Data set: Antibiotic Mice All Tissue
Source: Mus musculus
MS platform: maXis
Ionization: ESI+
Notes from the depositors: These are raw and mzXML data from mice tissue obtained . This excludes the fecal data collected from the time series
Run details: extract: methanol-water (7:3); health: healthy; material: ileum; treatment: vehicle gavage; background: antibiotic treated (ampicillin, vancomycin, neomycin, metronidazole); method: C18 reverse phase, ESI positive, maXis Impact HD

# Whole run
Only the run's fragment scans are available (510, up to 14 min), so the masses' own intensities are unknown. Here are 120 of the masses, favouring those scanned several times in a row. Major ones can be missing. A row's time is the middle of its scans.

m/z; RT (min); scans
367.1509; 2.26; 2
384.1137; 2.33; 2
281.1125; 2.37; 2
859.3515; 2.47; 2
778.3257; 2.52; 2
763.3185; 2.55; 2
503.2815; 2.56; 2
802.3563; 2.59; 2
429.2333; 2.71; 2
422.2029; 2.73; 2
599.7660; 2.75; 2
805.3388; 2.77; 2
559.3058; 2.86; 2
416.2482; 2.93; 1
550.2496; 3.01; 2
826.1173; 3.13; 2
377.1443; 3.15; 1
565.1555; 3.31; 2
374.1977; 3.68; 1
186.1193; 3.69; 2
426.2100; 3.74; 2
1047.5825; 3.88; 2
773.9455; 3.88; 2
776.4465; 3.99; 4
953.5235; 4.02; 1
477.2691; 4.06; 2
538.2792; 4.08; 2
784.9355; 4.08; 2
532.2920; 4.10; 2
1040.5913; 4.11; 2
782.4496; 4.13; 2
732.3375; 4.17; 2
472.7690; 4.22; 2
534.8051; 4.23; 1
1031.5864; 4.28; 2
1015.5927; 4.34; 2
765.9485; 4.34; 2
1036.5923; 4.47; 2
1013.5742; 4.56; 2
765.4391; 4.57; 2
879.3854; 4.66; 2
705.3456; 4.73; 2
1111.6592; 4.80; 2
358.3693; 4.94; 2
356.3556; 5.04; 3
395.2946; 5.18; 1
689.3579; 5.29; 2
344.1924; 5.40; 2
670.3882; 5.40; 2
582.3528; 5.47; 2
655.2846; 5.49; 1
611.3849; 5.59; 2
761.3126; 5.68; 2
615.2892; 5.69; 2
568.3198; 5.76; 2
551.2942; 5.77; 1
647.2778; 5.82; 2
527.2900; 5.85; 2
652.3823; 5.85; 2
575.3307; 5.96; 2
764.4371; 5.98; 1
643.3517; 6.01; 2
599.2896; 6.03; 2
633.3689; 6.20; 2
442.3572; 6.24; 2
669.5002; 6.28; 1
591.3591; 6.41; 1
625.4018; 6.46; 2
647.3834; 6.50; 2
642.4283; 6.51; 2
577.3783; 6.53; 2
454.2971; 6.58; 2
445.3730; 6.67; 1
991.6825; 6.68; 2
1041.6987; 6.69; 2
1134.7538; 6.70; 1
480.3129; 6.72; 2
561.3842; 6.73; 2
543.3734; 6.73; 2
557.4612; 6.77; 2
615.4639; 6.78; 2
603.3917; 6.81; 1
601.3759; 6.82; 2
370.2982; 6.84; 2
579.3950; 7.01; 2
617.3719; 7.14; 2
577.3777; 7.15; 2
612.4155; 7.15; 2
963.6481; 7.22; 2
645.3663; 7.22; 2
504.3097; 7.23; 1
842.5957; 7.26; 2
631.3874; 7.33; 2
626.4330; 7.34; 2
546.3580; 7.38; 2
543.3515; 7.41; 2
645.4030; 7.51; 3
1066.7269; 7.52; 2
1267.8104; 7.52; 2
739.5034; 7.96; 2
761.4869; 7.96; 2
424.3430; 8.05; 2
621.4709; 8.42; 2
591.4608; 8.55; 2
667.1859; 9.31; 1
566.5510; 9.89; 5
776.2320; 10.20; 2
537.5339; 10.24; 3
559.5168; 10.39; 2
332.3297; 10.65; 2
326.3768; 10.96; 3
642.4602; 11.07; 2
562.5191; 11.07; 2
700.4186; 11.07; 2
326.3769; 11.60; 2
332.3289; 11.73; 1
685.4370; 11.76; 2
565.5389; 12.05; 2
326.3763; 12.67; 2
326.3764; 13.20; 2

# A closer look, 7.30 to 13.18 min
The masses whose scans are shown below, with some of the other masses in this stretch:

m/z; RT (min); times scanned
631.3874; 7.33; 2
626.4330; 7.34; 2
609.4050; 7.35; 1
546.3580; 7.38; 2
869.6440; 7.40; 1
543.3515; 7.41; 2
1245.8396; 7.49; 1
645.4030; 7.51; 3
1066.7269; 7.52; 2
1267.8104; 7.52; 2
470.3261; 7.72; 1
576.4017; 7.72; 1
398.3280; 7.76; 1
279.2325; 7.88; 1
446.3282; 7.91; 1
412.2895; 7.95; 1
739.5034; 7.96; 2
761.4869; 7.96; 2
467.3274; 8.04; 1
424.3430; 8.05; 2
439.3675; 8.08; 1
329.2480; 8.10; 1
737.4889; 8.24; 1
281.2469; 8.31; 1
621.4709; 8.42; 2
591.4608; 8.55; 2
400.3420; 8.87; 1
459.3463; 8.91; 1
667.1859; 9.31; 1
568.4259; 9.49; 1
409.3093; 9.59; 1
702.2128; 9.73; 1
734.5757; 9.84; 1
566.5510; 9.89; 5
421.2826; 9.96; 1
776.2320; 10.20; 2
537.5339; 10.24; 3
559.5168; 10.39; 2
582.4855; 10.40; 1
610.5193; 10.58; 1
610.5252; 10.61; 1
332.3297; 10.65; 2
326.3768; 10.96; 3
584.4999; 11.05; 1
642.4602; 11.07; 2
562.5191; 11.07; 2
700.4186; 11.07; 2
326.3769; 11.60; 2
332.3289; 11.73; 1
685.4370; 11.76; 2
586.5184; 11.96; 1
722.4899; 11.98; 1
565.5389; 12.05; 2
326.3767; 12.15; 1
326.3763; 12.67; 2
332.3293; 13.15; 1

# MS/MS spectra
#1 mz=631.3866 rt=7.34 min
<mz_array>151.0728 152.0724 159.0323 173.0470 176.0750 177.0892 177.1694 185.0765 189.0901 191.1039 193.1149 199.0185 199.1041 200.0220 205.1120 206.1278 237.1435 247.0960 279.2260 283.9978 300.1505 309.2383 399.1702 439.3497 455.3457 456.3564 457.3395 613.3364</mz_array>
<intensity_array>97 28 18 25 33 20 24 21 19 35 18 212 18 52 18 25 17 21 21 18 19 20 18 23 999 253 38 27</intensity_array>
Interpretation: Ion formula probably C34H56NaO9+. A better scan would help confirm this. (p = 0.69).
Fragment ions:
- 455.3457 C28H48NaO3+ (loss of C6H8O6)
- 151.0728 C7H12NaO2+

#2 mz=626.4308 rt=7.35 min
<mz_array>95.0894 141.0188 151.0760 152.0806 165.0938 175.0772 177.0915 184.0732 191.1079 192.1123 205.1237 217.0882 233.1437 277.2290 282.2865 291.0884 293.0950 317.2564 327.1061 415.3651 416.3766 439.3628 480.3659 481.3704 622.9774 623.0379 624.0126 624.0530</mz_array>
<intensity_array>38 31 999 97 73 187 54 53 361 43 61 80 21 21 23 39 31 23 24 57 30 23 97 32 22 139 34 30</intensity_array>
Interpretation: C34H60NO9+; most likely C34H56O9 as [M+NH4]+. No structure assigned. (p = 0.80). Class: Prenol lipids. A better scan would help confirm this.
Fragment ions:
- 205.1237 C13H17O2+
- 191.1079 C12H15O2+
- 177.0915 C11H13O2+
- 175.0772 C11H11O2+
- 151.0760 C9H11O2+

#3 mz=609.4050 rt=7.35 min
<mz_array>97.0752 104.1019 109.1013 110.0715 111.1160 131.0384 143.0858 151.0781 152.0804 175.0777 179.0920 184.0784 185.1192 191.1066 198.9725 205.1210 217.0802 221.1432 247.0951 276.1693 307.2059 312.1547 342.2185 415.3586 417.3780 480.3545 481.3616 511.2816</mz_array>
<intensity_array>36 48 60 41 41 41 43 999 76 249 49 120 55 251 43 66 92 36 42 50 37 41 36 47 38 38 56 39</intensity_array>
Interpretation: Comes out with scan 2, and together they fit one molecule, C34H56O9, as [M+NH4]+ there and [M+H]+ here. The ion is then C34H57O9+.

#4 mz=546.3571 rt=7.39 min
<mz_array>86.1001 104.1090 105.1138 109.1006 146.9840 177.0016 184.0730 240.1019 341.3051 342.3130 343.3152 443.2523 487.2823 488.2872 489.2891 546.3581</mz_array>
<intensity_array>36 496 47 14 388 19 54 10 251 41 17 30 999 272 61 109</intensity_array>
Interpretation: C26H54NO7P, seen as [M+Na]+: LPC 18:0.
Fragment ions:
- 546.3581 C26H54NNaO7P+ (precursor)
- 487.2823 C23H45NaO7P+ (loss of C3H9N)
- 341.3051 C21H41O3+
- 146.9840 C4H4O4P+
- 109.1006 C8H13+

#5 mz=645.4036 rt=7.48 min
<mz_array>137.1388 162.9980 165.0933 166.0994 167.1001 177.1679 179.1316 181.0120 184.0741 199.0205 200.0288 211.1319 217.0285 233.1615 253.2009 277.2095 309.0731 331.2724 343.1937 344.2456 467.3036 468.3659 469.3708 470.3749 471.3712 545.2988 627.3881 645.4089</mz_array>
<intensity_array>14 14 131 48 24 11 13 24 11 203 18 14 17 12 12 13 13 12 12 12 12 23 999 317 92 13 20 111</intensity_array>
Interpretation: C35H58NaO9+; most likely C35H58O9 as [M+Na]+. No structure assigned. (p = 0.96).
Fragment ions:
- 471.3712 C27H51O6+ (loss of C8H7NaO3)
- 469.3708 C31H49O3+ (loss of C4H9NaO6)
- 199.0205 C6H8NaO6+

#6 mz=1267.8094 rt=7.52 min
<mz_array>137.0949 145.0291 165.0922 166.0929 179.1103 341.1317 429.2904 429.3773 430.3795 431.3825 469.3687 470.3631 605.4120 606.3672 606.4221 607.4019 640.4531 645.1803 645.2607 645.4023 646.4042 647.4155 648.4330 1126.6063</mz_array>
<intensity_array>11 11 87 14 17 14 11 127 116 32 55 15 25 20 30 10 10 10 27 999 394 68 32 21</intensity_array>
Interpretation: Elutes with scan 5, and together they fit one molecule, C35H58O9, as [M+Na]+ there and [2M+Na]+ here. That would make the ion C70H116NaO18+.

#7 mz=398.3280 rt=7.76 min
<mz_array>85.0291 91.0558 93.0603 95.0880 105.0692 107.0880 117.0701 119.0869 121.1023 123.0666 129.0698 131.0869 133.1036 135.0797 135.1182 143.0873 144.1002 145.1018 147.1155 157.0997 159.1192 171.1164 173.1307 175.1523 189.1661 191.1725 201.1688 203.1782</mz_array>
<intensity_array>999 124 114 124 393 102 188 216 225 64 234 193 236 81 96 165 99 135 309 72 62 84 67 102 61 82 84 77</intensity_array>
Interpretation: Small ions: 145.1018 C11H13+, 135.1182 C10H15+, 121.1023 C9H13+, 117.0701 C9H9+, 85.0291 C4H5O2+. Tentative formulas, best first: C23H44NO4+ 0.40. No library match.

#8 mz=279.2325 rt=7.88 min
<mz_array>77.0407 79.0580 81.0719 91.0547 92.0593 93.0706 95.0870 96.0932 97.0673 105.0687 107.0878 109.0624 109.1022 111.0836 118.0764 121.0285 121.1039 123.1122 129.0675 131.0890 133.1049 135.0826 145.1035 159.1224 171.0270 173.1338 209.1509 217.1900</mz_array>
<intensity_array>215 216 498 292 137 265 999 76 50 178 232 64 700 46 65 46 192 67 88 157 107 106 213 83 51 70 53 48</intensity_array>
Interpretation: Composition C18H31O2+; not identified further. A better scan would help confirm this. (p = 0.98).
Fragment ions:
- 109.1022 C8H13+ (loss of C10H18O2)
- 105.0687 C8H9+ (loss of C10H22O2)
- 95.0870 C7H11+ (loss of C11H20O2)
- 93.0706 C7H9+ (loss of C11H22O2)
- 91.0547 C7H7+ (loss of C11H24O2)

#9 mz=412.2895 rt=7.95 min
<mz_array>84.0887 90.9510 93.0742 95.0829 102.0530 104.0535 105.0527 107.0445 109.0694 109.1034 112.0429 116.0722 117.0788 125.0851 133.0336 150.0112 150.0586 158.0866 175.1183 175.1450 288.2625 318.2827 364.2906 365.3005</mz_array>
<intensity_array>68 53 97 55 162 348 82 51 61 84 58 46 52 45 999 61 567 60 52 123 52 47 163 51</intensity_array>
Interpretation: Ion formula probably C23H42NO3S+. A better scan would help confirm this. Some main peaks are unassigned, so the spectrum may be mixed.

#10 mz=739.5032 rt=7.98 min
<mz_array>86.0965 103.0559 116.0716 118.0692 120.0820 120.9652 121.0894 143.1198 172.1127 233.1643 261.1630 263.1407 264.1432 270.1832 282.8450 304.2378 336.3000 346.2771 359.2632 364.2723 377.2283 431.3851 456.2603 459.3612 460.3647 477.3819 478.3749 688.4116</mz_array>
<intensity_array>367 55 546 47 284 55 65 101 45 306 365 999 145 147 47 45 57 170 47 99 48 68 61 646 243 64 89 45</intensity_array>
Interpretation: C42H67N4O7+; most likely C42H66N4O7 as [M+H]+. No structure assigned. (p = 0.94). Class: Carboxylic acids and derivatives.
Fragment ions:
- 359.2632 C17H35N4O4+
- 346.2771 C22H36NO2+
- 336.3000 C20H38N3O+
- 304.2378 C18H30N3O+
- 261.1630 C20H21+
- 233.1643 C14H21N2O+
- 172.1127 C12H14N+
- 120.0820 C8H10N+
- 116.0716 C5H10NO2+
- 103.0559 C8H7+
- 86.0965 C5H12N+

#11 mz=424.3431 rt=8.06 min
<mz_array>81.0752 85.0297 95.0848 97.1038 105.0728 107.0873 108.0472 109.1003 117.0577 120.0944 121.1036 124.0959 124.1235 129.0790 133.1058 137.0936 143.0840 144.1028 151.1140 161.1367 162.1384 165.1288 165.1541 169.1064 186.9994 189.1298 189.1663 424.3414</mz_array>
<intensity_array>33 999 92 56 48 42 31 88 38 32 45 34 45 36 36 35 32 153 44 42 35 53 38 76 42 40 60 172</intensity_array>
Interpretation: Composition C25H46NO4+; not identified further. A better scan would help confirm this. (p = 0.95).
Fragment ions:
- 424.3414 C25H46NO4+ (precursor)
- 165.1288 C11H17O+
- 144.1028 C7H14NO2+
- 109.1003 C8H13+
- 95.0848 C7H11+
- 85.0297 C4H5O2+

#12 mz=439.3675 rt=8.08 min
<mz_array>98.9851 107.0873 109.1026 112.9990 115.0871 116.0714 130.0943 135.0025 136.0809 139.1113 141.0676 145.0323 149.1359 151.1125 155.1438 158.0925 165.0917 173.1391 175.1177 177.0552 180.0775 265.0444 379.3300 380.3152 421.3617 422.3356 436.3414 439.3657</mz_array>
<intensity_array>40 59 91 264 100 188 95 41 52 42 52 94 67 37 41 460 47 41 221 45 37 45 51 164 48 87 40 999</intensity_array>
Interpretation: Small ions: 116.0714 C5H10NO2+, 115.0871 C5H11N2O+, 109.1026 C8H13+. No formula scored well. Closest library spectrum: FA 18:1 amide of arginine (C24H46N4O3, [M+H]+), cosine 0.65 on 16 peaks; too weak to name it.

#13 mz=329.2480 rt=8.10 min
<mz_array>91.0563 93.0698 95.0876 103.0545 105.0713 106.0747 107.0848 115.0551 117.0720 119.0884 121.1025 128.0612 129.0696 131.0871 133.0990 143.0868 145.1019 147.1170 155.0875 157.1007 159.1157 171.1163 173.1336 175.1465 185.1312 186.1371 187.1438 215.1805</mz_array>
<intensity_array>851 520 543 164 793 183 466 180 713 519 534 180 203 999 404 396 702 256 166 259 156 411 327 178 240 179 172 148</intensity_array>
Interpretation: Tentatively the lipid FA 22:6 (C22H32O2, [M+H]+). (p = 0.55).
Fragment ions:
- 215.1805 C16H23+ (loss of C6H10O2)
- 185.1312 C14H17+ (loss of C8H16O2)
- 175.1465 C13H19+ (loss of C9H14O2)
- 173.1336 C13H17+ (loss of C9H16O2)
- 171.1163 C13H15+ (loss of C9H18O2)
- 159.1157 C12H15+ (loss of C10H18O2)
- 157.1007 C12H13+ (loss of C10H20O2)
- 147.1170 C11H15+ (loss of C11H18O2)
- 145.1019 C11H13+ (loss of C11H20O2)
- 143.0868 C11H11+ (loss of C11H22O2)
- 131.0871 C10H11+ (loss of C12H22O2)
- 129.0696 C10H9+
- 121.1025 C9H13+
- 115.0551 C9H7+
- 107.0848 C8H11+
- 105.0713 C8H9+
- 103.0545 C8H7+
- 93.0698 C7H9+

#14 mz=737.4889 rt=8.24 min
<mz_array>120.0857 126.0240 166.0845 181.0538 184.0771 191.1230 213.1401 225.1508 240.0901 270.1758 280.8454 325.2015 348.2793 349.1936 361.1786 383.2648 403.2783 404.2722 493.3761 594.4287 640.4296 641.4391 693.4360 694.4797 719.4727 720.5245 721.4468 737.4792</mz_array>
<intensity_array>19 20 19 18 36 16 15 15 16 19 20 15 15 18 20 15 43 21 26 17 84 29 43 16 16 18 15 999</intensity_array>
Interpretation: Neutral losses: HNCO to 694.4797. No formula scored well. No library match.

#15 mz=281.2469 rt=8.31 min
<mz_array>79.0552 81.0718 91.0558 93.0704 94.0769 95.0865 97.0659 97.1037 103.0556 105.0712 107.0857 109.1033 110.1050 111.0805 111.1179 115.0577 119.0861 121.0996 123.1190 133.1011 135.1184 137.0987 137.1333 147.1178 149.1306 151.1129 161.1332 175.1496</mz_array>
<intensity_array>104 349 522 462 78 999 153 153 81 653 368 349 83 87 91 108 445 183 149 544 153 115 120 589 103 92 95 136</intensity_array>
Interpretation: Tentatively the lipid FA 18:1;O (C18H34O3, [M+H-H2O]+). (p = 0.55).
Fragment ions:
- 151.1129 C10H15O+ (loss of C8H18O)
- 147.1178 C11H15+
- 137.1333 C10H17+ (loss of C8H16O2)
- 135.1184 C10H15+ (loss of C8H18O2)
- 133.1011 C10H13+
- 121.0996 C9H13+ (loss of C9H20O2)
- 119.0861 C9H11+
- 111.1179 C8H15+ (loss of C10H18O2)
- 111.0805 C7H11O+ (loss of C11H22O)
- 107.0857 C8H11+ (loss of C10H22O2)
- 105.0712 C8H9+
- 103.0556 C8H7+
- 97.0659 C6H9O+ (loss of C12H24O)
- 95.0865 C7H11+ (loss of C11H22O2)
- 93.0704 C7H9+ (loss of C11H24O2)
- 91.0558 C7H7+
- 79.0552 C6H7+

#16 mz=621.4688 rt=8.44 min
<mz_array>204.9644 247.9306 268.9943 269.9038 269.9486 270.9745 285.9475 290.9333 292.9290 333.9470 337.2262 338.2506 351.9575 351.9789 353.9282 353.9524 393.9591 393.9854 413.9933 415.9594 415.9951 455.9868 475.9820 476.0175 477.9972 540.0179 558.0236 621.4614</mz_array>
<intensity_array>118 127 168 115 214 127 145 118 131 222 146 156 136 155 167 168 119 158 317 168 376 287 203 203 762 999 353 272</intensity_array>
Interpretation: Composition C35H66NaO7+; not identified further. Another ion of the same compound would help confirm this. Some main peaks are unassigned, so the spectrum may be mixed.

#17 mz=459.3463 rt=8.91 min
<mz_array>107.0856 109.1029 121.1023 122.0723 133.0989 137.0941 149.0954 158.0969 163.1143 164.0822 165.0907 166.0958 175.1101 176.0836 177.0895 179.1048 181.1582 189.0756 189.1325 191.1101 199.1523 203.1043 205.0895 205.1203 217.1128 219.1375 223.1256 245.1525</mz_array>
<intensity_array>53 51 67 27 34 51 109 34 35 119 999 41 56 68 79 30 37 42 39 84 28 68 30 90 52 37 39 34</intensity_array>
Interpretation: Ion formula probably C29H47O4+. (p = 0.80). Class: Prenol lipids.
Fragment ions:
- 205.1203 C13H17O2+
- 177.0895 C11H13O2+
- 175.1101 C12H15O+
- 165.0907 C10H13O2+
- 149.0954 C10H13O+
- 121.1023 C9H13+
- 109.1029 C8H13+
- 107.0856 C8H11+

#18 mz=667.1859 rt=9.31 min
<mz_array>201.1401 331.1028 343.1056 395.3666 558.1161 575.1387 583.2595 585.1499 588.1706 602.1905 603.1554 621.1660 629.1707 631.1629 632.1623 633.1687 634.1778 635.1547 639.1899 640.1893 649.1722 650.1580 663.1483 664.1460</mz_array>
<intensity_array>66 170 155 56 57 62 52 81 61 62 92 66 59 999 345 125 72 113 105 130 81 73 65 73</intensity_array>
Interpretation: Neutral losses: CO to 639.1899, 2 H2O to 631.1629. No formula scored well. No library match.

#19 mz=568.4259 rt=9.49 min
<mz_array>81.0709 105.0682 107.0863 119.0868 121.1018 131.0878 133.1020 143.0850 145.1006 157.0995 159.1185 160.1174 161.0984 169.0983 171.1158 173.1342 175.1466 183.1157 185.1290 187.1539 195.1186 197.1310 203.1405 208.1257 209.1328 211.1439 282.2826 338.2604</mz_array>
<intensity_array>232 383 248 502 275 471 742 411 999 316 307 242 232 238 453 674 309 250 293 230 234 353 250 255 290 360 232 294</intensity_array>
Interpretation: Small ions: 133.1020 C10H13+, 121.1018 C9H13+, 107.0863 C8H11+, 81.0709 C6H9+. No formula scored well. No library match.

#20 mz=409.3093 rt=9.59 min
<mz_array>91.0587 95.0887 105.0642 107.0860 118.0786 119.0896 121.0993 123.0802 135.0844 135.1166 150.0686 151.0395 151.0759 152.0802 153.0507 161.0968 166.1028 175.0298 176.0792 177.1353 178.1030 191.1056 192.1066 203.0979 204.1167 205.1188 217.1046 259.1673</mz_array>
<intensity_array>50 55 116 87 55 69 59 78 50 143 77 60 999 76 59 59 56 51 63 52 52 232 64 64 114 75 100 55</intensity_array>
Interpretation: Composition C28H41O2+; not identified further. (p = 0.97). Class: Prenol lipids. A better scan would help confirm this.
Fragment ions:
- 259.1673 C17H23O2+ (loss of C11H18)
- 191.1056 C12H15O2+
- 161.0968 C11H13O+
- 151.0759 C9H11O2+
- 135.1166 C10H15+
- 123.0802 C8H11O+
- 107.0860 C8H11+
Ranked candidates for C28H42O3 [M+H-H2O]+:
- 13'-Hydroxy-gamma-tocotrienol, CC(=CCCC(C)=CCCC(C)=CCCC1(C)CCc2cc(O)c(C)c(C)c2O1)CO, p=0.11
- none of these, p=0.89

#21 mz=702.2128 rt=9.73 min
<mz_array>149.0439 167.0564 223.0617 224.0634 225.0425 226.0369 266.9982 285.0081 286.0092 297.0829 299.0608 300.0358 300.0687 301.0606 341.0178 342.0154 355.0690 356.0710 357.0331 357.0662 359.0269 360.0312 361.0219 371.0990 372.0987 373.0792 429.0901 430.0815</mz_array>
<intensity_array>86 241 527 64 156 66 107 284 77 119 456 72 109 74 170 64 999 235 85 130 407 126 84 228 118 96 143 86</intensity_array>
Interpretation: Likely siloxane background ion. (p = 0.95)

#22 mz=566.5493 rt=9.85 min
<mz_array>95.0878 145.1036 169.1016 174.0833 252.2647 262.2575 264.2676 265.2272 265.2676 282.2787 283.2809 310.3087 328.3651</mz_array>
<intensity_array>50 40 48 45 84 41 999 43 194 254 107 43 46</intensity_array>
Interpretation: [M+H]+ of Cer 18:1;O2/18:0, C36H71NO3 (rule-based lipid annotation).
Fragment ions:
- 310.3087 C20H40NO+
- 282.2787 C18H36NO+
- 264.2676 C18H34N+

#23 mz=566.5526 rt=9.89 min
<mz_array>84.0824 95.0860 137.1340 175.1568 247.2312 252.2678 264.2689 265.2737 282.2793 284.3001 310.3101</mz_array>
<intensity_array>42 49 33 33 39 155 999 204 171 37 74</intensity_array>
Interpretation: Level 3: Cer 18:1;O2/18:0 | C36H71NO3 | [M+H]+.
Fragment ions:
- 310.3101 C20H40NO+
- 282.2793 C18H36NO+
- 264.2689 C18H34N+
- 252.2678 C17H34N+
- 95.0860 C7H11+
- 84.0824 C5H10N+

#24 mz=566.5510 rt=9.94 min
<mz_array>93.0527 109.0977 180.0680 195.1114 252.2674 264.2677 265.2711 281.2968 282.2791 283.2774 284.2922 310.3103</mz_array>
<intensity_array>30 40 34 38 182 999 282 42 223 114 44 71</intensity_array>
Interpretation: ceramide; Cer 18:1;O2/18:0; C36H71NO3; [M+H]+.
Fragment ions:
- 310.3103 C20H40NO+
- 284.2922 C18H38NO+
- 282.2791 C18H36NO+
- 264.2677 C18H34N+
- 252.2674 C17H34N+

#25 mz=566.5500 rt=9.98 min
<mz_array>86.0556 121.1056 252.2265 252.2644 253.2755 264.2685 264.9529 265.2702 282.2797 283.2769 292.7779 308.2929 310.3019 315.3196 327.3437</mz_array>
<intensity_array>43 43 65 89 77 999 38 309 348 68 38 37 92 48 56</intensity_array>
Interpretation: Fragments are those of a ceramide. Mass fits Cer 18:1;O2/18:0, C36H71NO3, as [M+H]+. Double-bond positions are not determined.
Fragment ions:
- 282.2797 C18H36NO+
- 264.2685 C18H34N+

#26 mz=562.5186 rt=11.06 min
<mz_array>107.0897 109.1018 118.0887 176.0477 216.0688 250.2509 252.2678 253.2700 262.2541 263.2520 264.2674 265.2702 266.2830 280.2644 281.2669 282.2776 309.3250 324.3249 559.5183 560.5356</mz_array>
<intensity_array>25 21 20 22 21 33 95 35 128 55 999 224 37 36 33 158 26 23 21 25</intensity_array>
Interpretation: ceramide; Cer 18:1;O2/18:2; C36H67NO3; [M+H]+. Double-bond positions are not determined.
Fragment ions:
- 282.2776 C18H36NO+
- 264.2674 C18H34N+
- 262.2541 C18H32N+
- 252.2678 C17H34N+

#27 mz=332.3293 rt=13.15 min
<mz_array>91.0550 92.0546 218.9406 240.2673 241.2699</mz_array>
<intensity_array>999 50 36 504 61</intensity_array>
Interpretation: Likely Benzyl-dimethyl-tetradecylammonium, CCCCCCCCCCCCCC[N+](C)(C)Cc1ccccc1 or a close isomer (C23H42N, [M]+). (p = 0.84). Class: Benzene and substituted derivatives. A better scan would help confirm this.
Fragment ions:
- 240.2673 C16H34N+ (loss of C7H8)
- 91.0550 C7H7+

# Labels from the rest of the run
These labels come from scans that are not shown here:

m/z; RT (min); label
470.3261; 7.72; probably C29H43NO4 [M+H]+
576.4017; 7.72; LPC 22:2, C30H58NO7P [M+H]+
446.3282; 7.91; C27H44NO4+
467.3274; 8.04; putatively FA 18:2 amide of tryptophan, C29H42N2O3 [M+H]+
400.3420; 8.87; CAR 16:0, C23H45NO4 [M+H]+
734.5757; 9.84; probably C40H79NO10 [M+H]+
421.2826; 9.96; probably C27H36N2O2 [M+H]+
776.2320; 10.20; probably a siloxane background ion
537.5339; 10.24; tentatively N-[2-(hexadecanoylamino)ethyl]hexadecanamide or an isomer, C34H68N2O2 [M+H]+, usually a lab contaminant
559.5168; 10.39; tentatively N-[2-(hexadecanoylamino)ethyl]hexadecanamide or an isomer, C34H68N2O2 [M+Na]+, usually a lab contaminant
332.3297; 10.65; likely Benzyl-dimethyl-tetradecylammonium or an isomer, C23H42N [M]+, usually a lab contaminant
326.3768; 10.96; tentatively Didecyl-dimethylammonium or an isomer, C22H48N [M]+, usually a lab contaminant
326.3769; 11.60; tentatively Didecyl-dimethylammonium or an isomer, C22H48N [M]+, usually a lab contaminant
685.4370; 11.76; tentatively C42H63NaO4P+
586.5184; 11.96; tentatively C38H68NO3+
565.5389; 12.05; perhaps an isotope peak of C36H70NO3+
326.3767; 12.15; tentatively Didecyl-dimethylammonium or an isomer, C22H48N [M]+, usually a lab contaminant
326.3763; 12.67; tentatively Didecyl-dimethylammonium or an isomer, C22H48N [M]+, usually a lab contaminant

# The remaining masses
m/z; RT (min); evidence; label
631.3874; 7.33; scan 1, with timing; probably [M+Na]+ of the molecule that gives 626.4330 (C34H56O9)
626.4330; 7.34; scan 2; probably C34H56O9 [M+NH4]+
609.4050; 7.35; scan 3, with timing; probably [M+H]+ of the molecule that gives 626.4330 (C34H56O9)
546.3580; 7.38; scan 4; putatively LPC 18:0, C26H54NO7P [M+Na]+
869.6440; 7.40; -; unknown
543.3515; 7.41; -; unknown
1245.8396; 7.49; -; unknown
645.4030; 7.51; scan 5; probably C35H58O9 [M+Na]+
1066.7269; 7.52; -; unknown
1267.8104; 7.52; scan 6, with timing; probably [2M+Na]+ of the molecule that gives 645.4030 (C35H58O9)
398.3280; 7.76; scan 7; unknown
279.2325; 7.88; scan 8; probably C18H31O2+
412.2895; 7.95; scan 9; tentatively C23H42NO3S+ (the spectrum may be mixed)
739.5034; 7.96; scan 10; probably C42H66N4O7 [M+H]+
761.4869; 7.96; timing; probably [M+Na]+ of the molecule that gives 739.5034 (C42H66N4O7)
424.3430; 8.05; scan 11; probably C25H46NO4+
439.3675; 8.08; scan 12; unknown
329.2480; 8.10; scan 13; tentatively FA 22:6, C22H32O2 [M+H]+
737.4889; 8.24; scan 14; unknown
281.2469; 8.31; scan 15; tentatively FA 18:1;O, C18H34O3 [M+H-H2O]+
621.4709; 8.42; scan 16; probably C35H66NaO7+ (the spectrum may be mixed)
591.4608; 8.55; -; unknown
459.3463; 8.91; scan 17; tentatively C29H47O4+
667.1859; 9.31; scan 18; unknown
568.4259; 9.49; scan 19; unknown
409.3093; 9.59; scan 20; probably C28H41O2+
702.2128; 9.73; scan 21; probably a siloxane background ion
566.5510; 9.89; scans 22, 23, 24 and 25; Cer 18:1;O2/18:0, C36H71NO3 [M+H]+
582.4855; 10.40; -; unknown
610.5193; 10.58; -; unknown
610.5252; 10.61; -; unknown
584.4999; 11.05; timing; probably [M+Na]+ of the molecule that gives 562.5191 (Cer 18:1;O2/18:2)
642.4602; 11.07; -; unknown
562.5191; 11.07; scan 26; Cer 18:1;O2/18:2, C36H67NO3 [M+H]+
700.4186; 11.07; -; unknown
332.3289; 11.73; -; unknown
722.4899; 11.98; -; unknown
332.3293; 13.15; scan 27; likely Benzyl-dimethyl-tetradecylammonium or an isomer, C23H42N [M]+, usually a lab contaminant

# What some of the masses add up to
- At 7.34 min, 3 masses probably come from one molecule, C34H56O9: 626.4330 [M+NH4]+, 609.4050 [M+H]+ and 631.3874 [M+Na]+.
- At 7.51 min, 2 masses probably come from one molecule, C35H58O9: 645.4030 [M+Na]+ and 1267.8104 [2M+Na]+.
- At 7.96 min, 2 masses probably come from one molecule, C42H66N4O7: 739.5034 [M+H]+ and 761.4869 [M+Na]+.
- At 11.07 min, 2 masses probably come from one molecule, Cer 18:1;O2/18:2 (C36H67NO3): 562.5191 [M+H]+ and 584.4999 [M+Na]+.